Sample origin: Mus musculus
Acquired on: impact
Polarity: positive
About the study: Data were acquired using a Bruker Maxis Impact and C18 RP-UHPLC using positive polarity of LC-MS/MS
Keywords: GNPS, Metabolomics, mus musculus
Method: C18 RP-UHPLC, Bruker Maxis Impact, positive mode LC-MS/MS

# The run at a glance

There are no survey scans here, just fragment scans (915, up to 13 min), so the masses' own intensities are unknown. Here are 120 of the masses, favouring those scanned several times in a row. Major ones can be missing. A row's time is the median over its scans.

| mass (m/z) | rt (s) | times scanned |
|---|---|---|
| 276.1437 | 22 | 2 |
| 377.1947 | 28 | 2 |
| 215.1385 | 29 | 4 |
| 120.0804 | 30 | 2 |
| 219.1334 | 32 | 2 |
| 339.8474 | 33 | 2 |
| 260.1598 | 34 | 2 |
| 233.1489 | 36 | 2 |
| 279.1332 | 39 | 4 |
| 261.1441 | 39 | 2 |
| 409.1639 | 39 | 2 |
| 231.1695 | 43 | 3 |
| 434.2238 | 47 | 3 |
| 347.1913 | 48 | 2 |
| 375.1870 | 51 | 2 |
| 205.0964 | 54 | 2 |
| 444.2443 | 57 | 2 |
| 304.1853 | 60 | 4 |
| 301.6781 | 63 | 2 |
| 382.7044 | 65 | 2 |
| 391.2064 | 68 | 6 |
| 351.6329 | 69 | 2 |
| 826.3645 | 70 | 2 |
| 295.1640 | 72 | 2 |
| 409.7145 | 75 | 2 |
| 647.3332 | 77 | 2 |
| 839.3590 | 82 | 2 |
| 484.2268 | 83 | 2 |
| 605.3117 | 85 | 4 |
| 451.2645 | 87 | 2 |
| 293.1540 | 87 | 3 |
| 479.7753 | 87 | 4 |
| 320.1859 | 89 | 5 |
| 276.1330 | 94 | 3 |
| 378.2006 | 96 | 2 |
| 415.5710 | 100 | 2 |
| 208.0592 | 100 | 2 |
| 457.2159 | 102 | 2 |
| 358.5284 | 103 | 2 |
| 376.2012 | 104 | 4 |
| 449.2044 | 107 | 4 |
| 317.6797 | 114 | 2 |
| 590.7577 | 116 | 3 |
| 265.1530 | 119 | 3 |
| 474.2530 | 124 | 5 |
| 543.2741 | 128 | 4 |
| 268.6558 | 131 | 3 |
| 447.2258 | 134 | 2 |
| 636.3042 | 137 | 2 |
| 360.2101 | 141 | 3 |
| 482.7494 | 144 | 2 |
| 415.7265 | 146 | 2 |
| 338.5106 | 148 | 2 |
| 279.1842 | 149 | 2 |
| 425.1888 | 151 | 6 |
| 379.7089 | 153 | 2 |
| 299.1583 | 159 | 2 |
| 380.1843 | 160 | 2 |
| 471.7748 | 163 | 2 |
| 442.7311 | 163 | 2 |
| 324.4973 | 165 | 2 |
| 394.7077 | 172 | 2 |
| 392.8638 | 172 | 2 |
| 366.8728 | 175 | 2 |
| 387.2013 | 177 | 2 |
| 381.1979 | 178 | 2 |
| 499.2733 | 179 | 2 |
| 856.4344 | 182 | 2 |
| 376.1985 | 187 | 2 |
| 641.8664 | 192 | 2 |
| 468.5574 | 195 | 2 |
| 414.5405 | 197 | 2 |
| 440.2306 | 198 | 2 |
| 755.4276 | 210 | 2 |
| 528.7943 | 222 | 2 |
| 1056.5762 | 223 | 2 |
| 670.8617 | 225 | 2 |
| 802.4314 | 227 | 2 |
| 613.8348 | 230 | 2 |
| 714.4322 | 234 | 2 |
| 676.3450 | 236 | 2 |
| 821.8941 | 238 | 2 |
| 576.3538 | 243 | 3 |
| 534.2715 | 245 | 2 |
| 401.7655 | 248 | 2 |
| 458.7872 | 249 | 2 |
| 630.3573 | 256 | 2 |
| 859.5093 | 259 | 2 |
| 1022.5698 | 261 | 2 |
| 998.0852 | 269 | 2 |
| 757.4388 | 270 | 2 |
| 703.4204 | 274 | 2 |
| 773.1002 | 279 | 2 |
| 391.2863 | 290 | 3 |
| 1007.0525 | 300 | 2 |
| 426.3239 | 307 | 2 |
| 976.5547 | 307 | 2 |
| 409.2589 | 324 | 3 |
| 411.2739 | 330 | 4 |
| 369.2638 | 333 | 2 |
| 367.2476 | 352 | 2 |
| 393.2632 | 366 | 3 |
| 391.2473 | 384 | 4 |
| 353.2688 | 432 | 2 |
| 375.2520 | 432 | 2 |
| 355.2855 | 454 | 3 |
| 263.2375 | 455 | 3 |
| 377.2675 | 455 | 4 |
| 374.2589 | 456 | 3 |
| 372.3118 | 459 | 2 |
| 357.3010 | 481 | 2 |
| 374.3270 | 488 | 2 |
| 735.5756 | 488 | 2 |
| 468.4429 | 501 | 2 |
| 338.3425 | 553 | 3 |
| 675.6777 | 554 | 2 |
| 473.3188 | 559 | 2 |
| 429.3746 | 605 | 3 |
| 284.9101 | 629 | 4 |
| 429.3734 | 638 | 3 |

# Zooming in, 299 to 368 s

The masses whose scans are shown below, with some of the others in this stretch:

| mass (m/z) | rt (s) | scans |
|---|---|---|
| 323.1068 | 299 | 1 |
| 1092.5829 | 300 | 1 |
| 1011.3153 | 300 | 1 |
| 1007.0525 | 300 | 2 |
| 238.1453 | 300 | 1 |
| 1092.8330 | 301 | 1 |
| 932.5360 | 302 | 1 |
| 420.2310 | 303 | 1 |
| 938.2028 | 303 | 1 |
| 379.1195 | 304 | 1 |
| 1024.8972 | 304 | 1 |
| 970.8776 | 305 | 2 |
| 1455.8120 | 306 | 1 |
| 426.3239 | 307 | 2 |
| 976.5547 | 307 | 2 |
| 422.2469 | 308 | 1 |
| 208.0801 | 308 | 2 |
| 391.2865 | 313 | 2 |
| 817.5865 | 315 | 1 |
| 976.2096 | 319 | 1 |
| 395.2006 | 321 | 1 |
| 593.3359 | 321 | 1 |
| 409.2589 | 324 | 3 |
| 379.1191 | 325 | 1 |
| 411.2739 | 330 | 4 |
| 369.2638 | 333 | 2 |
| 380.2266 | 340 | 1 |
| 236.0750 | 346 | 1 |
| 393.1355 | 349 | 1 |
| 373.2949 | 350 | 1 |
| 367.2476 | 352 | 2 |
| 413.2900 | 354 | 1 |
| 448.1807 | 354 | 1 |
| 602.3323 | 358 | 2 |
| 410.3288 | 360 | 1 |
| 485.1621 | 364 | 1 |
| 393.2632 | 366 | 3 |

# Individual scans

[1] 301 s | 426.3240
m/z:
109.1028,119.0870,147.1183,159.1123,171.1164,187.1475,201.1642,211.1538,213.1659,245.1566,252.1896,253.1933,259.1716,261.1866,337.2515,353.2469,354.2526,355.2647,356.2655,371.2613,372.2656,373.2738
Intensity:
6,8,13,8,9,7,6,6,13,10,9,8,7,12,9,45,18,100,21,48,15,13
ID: [M+NH4]+ of C24H40O5; probably cholic acid, CC(CCC(=O)O)C1CCC2C3C(O)CC4CC(O)CCC4(C)C3CC(O)C12C or a near isomer. Confidence 0.77.
Annotated peaks: 109.1028 = C8H13+; 119.0870 = C9H11+; 147.1183 = C11H15+; 171.1164 = C13H15+; 187.1475 = C14H19+; 201.1642 = C15H21+; 213.1659 = C16H21+; 337.2515 = C24H33O+; 355.2647 = C24H35O2+; 373.2738 = C24H37O3+ (2 H2O + NH3 lost)
Structure candidates for C24H40O5 [M+NH4]+, most likely first: cholic acid, CC(CCC(=O)O)C1CCC2C3C(O)CC4CC(O)CCC4(C)C3CC(O)C12C (0.11); avicholic acid, CC(CCC(=O)O)C1C(O)CC2C3C(O)CC4CC(O)CCC4(C)C3CCC21C (0.10); 1,3,12-Trihydroxycholan-24-oic acid, CC(CCC(=O)O)C1CCC2C3CCC4CC(O)CC(O)C4(C)C3CC(O)C12C (0.10); CC(CCC(=O)O)C1CCC2C3C(O)CC4CC(O)CCC4(C)C3C(O)CC12C (0.08); 3a,4b,12a-Trihydroxy-5b-cholanoic acid, CC(CCC(=O)O)C1CCC2C3CCC4C(O)C(O)CCC4(C)C3CC(O)C12C (0.06); none of these (0.55)

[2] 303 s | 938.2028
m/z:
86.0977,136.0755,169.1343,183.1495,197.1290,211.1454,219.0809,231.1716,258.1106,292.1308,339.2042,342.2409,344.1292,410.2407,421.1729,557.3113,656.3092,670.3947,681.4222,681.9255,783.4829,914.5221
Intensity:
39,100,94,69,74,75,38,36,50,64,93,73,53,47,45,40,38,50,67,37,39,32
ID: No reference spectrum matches. No formula scored well. Fragments with one fitting formula: 86.0977 C5H12N+.

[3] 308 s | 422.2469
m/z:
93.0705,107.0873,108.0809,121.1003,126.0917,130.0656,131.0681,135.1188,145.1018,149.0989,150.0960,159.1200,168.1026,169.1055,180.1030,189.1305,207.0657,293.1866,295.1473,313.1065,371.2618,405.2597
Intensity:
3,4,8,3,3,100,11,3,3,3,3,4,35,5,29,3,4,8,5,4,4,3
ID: C25H32N3O3+; most likely C25H31N3O3 as [M+H]+. No structure assigned. Confidence 0.88.
Annotated peaks: 108.0809 = C7H10N+; 130.0656 = C9H8N+; 168.1026 = C9H14NO2+; 180.1030 = C10H14NO2+; 293.1866 = C16H25N2O3+ (C9H7N lost); 295.1473 = C23H19+

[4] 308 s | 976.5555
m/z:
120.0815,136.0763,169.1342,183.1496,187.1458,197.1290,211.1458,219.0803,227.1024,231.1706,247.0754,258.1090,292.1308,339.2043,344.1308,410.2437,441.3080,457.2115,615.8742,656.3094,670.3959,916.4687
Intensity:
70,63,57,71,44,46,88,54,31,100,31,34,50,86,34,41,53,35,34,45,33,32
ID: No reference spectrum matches. No formula scored well.

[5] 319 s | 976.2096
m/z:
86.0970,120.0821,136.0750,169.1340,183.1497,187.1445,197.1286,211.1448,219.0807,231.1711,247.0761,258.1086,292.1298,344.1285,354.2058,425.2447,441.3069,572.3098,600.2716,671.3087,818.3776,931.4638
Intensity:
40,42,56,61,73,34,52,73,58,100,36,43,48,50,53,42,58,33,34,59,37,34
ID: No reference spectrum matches. No formula scored well. Fragments with one fitting formula: 86.0970 C5H12N+.

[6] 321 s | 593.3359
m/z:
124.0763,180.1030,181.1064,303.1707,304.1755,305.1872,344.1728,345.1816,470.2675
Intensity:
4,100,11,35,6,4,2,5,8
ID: Tentatively Urobilinogen, CCC1=C(C)C(Cc2[nH]c(Cc3[nH]c(CC4NC(=O)C(C)=C4CC)c(C)c3CCC(=O)O)c(CCC(=O)O)c2C)NC1=O (C33H44N4O6, [M+H]+). Confidence 0.65.
Annotated peaks: 124.0763 = C7H10NO+; 180.1030 = C10H14NO2+; 303.1707 = C17H23N2O3+; 305.1872 = C17H25N2O3+; 345.1816 = C19H25N2O4+
Structure candidates for C33H44N4O6 [M+H]+, most likely first: Urobilinogen, CCC1=C(C)C(Cc2[nH]c(Cc3[nH]c(CC4NC(=O)C(C)=C4CC)c(C)c3CCC(=O)O)c(CCC(=O)O)c2C)NC1=O (0.65); CCC1=C(C)C(Cc2[nH]c(Cc3[nH]c(CC4NC(=O)C(CC)=C4C)c(C)c3CCC(=O)O)c(CCC(=O)O)c2C)NC1=O (0.06); none of these (0.29)

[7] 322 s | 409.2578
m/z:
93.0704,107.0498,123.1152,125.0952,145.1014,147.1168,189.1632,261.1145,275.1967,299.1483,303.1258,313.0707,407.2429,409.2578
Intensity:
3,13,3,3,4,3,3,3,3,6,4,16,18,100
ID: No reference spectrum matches. No formula scored well. Fragments with one fitting formula: 145.1014 C11H13+, 93.0704 C7H9+.

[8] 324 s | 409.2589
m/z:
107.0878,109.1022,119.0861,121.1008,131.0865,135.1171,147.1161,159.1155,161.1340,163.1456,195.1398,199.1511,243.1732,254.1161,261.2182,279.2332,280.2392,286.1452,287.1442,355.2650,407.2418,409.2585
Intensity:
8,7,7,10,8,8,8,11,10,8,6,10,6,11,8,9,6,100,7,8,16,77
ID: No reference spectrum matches. No formula scored well. Fragments with one fitting formula: 135.1171 C10H15+, 131.0865 C10H11+, 119.0861 C9H11+, 109.1022 C8H13+.

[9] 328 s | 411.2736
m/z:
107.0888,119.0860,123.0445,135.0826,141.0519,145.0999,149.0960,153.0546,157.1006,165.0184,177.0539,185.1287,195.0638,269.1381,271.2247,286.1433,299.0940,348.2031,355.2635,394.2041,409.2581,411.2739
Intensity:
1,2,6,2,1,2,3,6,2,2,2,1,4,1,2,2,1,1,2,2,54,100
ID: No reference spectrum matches. Formula candidates: C23H39O6+ 0.39.

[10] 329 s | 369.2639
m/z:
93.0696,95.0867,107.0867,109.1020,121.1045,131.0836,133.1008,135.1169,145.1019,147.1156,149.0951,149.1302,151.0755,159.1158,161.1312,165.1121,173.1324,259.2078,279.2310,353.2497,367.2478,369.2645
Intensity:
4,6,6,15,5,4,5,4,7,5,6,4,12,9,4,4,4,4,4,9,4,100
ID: Best ion formula, uncertain: C21H37O5+. Confidence 0.71.
Annotated peaks: 93.0696 = C7H9+; 95.0867 = C7H11+; 107.0867 = C8H11+; 109.1020 = C8H13+; 133.1008 = C10H13+; 135.1169 = C10H15+; 145.1019 = C11H13+; 147.1156 = C11H15+; 149.0951 = C10H13O+; 151.0755 = C9H11O2+; 159.1158 = C12H15+; 165.1121 = C7H17O4+; 173.1324 = C13H17+; 259.2078 = C18H27O+; 279.2310 = C18H31O2+ (C3H6O3 lost); 369.2645 = C21H37O5+ (precursor)
Structure candidates for C21H36O5 [M+H]+, most likely first: Beta-Cortol, CC12CCC(O)CC1CCC1C2C(O)CC2(C)C1CCC2(O)C(O)CO (0.23); CC1CCC2(C)C(CCC(C)C23CCC(CO)(CC(=O)O)O3)C1(C)CO (0.07); CC12CCC(O)CC1C(O)CC1C2CCC2(C)C1CCC2(O)C(O)CO (0.06); none of these (0.64)

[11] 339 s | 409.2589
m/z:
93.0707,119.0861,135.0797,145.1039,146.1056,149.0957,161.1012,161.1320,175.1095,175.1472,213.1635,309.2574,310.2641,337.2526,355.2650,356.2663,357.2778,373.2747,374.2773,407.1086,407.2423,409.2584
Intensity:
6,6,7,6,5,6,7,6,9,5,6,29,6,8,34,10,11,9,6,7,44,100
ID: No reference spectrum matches. No formula scored well. Fragments with one fitting formula: 119.0861 C9H11+, 93.0707 C7H9+.

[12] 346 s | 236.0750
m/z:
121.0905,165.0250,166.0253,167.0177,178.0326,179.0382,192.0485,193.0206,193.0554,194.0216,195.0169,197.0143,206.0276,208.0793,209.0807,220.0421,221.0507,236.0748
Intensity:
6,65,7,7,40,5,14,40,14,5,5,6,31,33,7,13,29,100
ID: C12H14NO2S+; most likely C12H13NO2S as [M+H]+. No structure assigned. Confidence 0.87.
Annotated peaks: 167.0177 = C8H7O2S+ (C4H7N lost); 178.0326 = C9H8NOS+ (C3H6O lost); 192.0485 = C10H10NOS+ (C2H4O lost); 206.0276 = C10H8NO2S+ (C2H6 lost); 208.0793 = C11H14NOS+ (CO lost); 220.0421 = C11H10NO2S+ (CH4 lost); 236.0748 = C12H14NO2S+ (precursor)

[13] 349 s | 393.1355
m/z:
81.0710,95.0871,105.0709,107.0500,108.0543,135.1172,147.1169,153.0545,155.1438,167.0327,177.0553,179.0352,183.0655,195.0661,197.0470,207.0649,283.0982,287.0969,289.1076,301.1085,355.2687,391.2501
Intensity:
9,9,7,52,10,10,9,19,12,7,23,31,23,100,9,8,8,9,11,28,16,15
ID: Best ion formula, uncertain: C23H21O6+. Confidence 0.54.
Annotated peaks: 81.0710 = C6H9+; 95.0871 = C7H11+; 105.0709 = C8H9+; 107.0500 = C7H7O+; 147.1169 = C11H15+; 153.0545 = C8H9O3+; 167.0327 = C8H7O4+; 177.0553 = C10H9O3+; 179.0352 = C9H7O4+; 183.0655 = C9H11O4+; 195.0661 = C10H11O4+ (C13H10O2 lost); 207.0649 = C11H11O4+ (C12H10O2 lost); 283.0982 = C17H15O4+ (C6H6O2 lost); 289.1076 = C16H17O5+ (C7H4O lost); 301.1085 = C17H17O5+ (C6H4O lost)

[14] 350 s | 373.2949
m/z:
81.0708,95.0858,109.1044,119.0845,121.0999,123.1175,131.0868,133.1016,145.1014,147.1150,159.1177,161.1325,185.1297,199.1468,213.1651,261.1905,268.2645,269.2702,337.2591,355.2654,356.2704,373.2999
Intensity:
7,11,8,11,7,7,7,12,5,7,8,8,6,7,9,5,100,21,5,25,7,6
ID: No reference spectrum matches. Formula candidates: C22H37N4O+ 0.56. If right, neutral C22H36N4O, [M+H]+. Assuming C22H37N4O+: peaks explained: 268.2645 C17H34NO+, 213.1651 C16H21+, 199.1468 C15H19+, 161.1325 C12H17+, 159.1177 C12H15+, 145.1014 C11H13+, 133.1016 C10H13+, 131.0868 C10H11+, 123.1175 C9H15+, 121.0999 C9H13+, 119.0845 C9H11+, 95.0858 C7H11+, 81.0708 C6H9+.

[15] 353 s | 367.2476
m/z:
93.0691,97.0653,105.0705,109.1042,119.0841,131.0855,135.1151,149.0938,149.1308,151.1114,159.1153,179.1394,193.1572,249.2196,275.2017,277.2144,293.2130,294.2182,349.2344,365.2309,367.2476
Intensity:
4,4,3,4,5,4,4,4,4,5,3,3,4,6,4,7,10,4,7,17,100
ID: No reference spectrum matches. Formula candidates: C19H36NaO5+ 0.24. Mass differences fit H2O to 349.2344. Fragments with one fitting formula: 105.0705 C8H9+.

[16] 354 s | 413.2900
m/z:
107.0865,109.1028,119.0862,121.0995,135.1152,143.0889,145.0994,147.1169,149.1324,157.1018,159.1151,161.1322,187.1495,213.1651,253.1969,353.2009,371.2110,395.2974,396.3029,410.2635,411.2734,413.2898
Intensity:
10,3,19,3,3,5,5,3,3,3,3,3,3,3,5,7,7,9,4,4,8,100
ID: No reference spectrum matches. No formula scored well. Fragments with one fitting formula: 157.1018 C12H13+, 119.0862 C9H11+, 109.1028 C8H13+, 107.0865 C8H11+.

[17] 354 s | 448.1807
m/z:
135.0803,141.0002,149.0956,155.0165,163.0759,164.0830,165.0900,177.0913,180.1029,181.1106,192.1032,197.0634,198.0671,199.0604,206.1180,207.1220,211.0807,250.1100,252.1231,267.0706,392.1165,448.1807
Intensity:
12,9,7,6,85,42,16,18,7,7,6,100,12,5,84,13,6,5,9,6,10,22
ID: C23H30NO6S+; most likely C23H29NO6S as [M+H]+. No structure assigned. Confidence 0.78.
Annotated peaks: 135.0803 = C9H11O+; 141.0002 = C6H5O2S+; 149.0956 = C10H13O+; 155.0165 = C7H7O2S+; 163.0759 = C10H11O2+; 165.0900 = C10H13O2+; 177.0913 = C11H13O2+; 180.1029 = C10H14NO2+; 192.1032 = C11H14NO2+; 197.0634 = C10H13O2S+; 199.0604 = C9H11O5+; 206.1180 = C12H16NO2+; 211.0807 = C11H15O2S+; 252.1231 = C13H18NO4+ (C10H12O2S lost); 267.0706 = C13H15O4S+ (C10H15NO2 lost); 392.1165 = C19H22NO6S+ (C4H8 lost); 448.1807 = C23H30NO6S+ (precursor)

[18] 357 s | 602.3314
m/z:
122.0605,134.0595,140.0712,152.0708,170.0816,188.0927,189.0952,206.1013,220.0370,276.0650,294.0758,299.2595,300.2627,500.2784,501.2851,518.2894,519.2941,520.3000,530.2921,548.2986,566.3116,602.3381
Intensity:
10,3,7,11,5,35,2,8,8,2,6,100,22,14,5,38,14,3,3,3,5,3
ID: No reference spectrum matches. Formula candidates: C28H48N3O11+ 0.22.

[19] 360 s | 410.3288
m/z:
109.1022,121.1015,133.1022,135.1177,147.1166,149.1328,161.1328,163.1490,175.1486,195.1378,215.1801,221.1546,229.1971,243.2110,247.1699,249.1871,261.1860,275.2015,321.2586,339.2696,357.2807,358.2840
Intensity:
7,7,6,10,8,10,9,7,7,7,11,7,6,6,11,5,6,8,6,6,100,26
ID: C24H40O4, seen as [M+NH4]+. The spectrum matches Deoxycholic acid, CC(CCC(=O)O)C1CCC2C3CCC4CC(O)CCC4(C)C3CC(O)C12C (MSI level 2). The spectrum does not separate it from ChenoDeoxyCholic acid (CC(CCC(=O)O)C1CCC2C3C(O)CC4CC(O)CCC4(C)C3CCC12C). Belongs to Lipids and lipid-like molecules / Steroids and steroid derivatives.
Annotated peaks: 109.1022 = C8H13+; 121.1015 = C9H13+; 133.1022 = C10H13+; 135.1177 = C10H15+; 147.1166 = C11H15+; 149.1328 = C11H17+; 161.1328 = C12H17+; 163.1490 = C12H19+; 175.1486 = C13H19+; 195.1378 = C12H19O2+; 215.1801 = C16H23+; 221.1546 = C14H21O2+ (C10H23NO2 lost); 321.2586 = C24H33+; 339.2696 = C24H35O+; 357.2807 = C24H37O2+ (2 H2O + NH3 lost)

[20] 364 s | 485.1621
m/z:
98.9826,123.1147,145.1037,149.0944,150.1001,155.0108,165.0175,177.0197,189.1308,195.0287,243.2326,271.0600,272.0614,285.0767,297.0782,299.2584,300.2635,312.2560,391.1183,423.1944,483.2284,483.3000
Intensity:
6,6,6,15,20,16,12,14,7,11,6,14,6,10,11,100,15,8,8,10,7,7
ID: Composition C29H25O7+; not identified further. This scan alone may not settle the call. Some main peaks are unassigned, so the spectrum may be mixed.

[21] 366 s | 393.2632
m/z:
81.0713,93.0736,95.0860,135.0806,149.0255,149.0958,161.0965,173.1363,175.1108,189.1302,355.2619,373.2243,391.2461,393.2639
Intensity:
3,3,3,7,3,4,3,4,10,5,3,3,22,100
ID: Best ion formula, uncertain: C21H38NaO5+. This scan alone may not settle the call.

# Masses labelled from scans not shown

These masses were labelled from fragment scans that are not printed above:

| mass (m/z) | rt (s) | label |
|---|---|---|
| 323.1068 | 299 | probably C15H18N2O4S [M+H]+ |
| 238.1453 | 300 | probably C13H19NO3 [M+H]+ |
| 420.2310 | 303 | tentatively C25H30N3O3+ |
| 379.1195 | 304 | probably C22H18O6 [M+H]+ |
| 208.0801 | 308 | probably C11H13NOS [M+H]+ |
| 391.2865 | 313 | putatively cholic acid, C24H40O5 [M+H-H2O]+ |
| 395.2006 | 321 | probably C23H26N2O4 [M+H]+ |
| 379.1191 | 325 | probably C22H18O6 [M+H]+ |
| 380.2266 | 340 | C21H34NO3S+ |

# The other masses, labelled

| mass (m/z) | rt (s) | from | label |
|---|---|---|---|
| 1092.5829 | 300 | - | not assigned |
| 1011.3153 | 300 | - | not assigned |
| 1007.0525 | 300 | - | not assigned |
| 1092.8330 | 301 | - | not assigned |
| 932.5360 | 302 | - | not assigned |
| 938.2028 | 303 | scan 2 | not assigned |
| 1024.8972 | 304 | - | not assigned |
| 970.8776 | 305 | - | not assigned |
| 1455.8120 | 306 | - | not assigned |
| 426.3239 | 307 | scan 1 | likely cholic acid or an isomer, C24H40O5 [M+NH4]+ |
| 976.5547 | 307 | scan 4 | not assigned |
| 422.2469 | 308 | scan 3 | probably C25H31N3O3 [M+H]+ |
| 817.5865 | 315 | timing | probably [2M+H]+ of the molecule that gives 391.2865 (putatively cholic acid) |
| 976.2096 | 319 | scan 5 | not assigned |
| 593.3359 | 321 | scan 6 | tentatively Urobilinogen, C33H44N4O6 [M+H]+ |
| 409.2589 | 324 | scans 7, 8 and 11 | not assigned |
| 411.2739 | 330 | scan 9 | not assigned |
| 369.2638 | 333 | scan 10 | tentatively C21H37O5+ |
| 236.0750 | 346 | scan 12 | probably C12H13NO2S [M+H]+ |
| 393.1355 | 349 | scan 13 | tentatively C23H21O6+ |
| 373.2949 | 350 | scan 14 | not assigned |
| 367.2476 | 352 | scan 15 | not assigned |
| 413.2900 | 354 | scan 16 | not assigned |
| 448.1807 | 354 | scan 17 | probably C23H29NO6S [M+H]+ |
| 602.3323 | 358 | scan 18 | not assigned |
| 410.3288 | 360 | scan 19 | putatively Deoxycholic acid or an isomer, C24H40O4 [M+NH4]+ |
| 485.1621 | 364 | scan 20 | probably C29H25O7+ (the spectrum may be mixed) |
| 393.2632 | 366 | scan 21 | tentatively C21H38NaO5+ |

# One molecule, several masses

- At 313 s, 2 masses probably come from one molecule, putatively cholic acid (C24H40O5): 391.2865 [M+H-H2O]+ and 817.5865 [2M+H]+.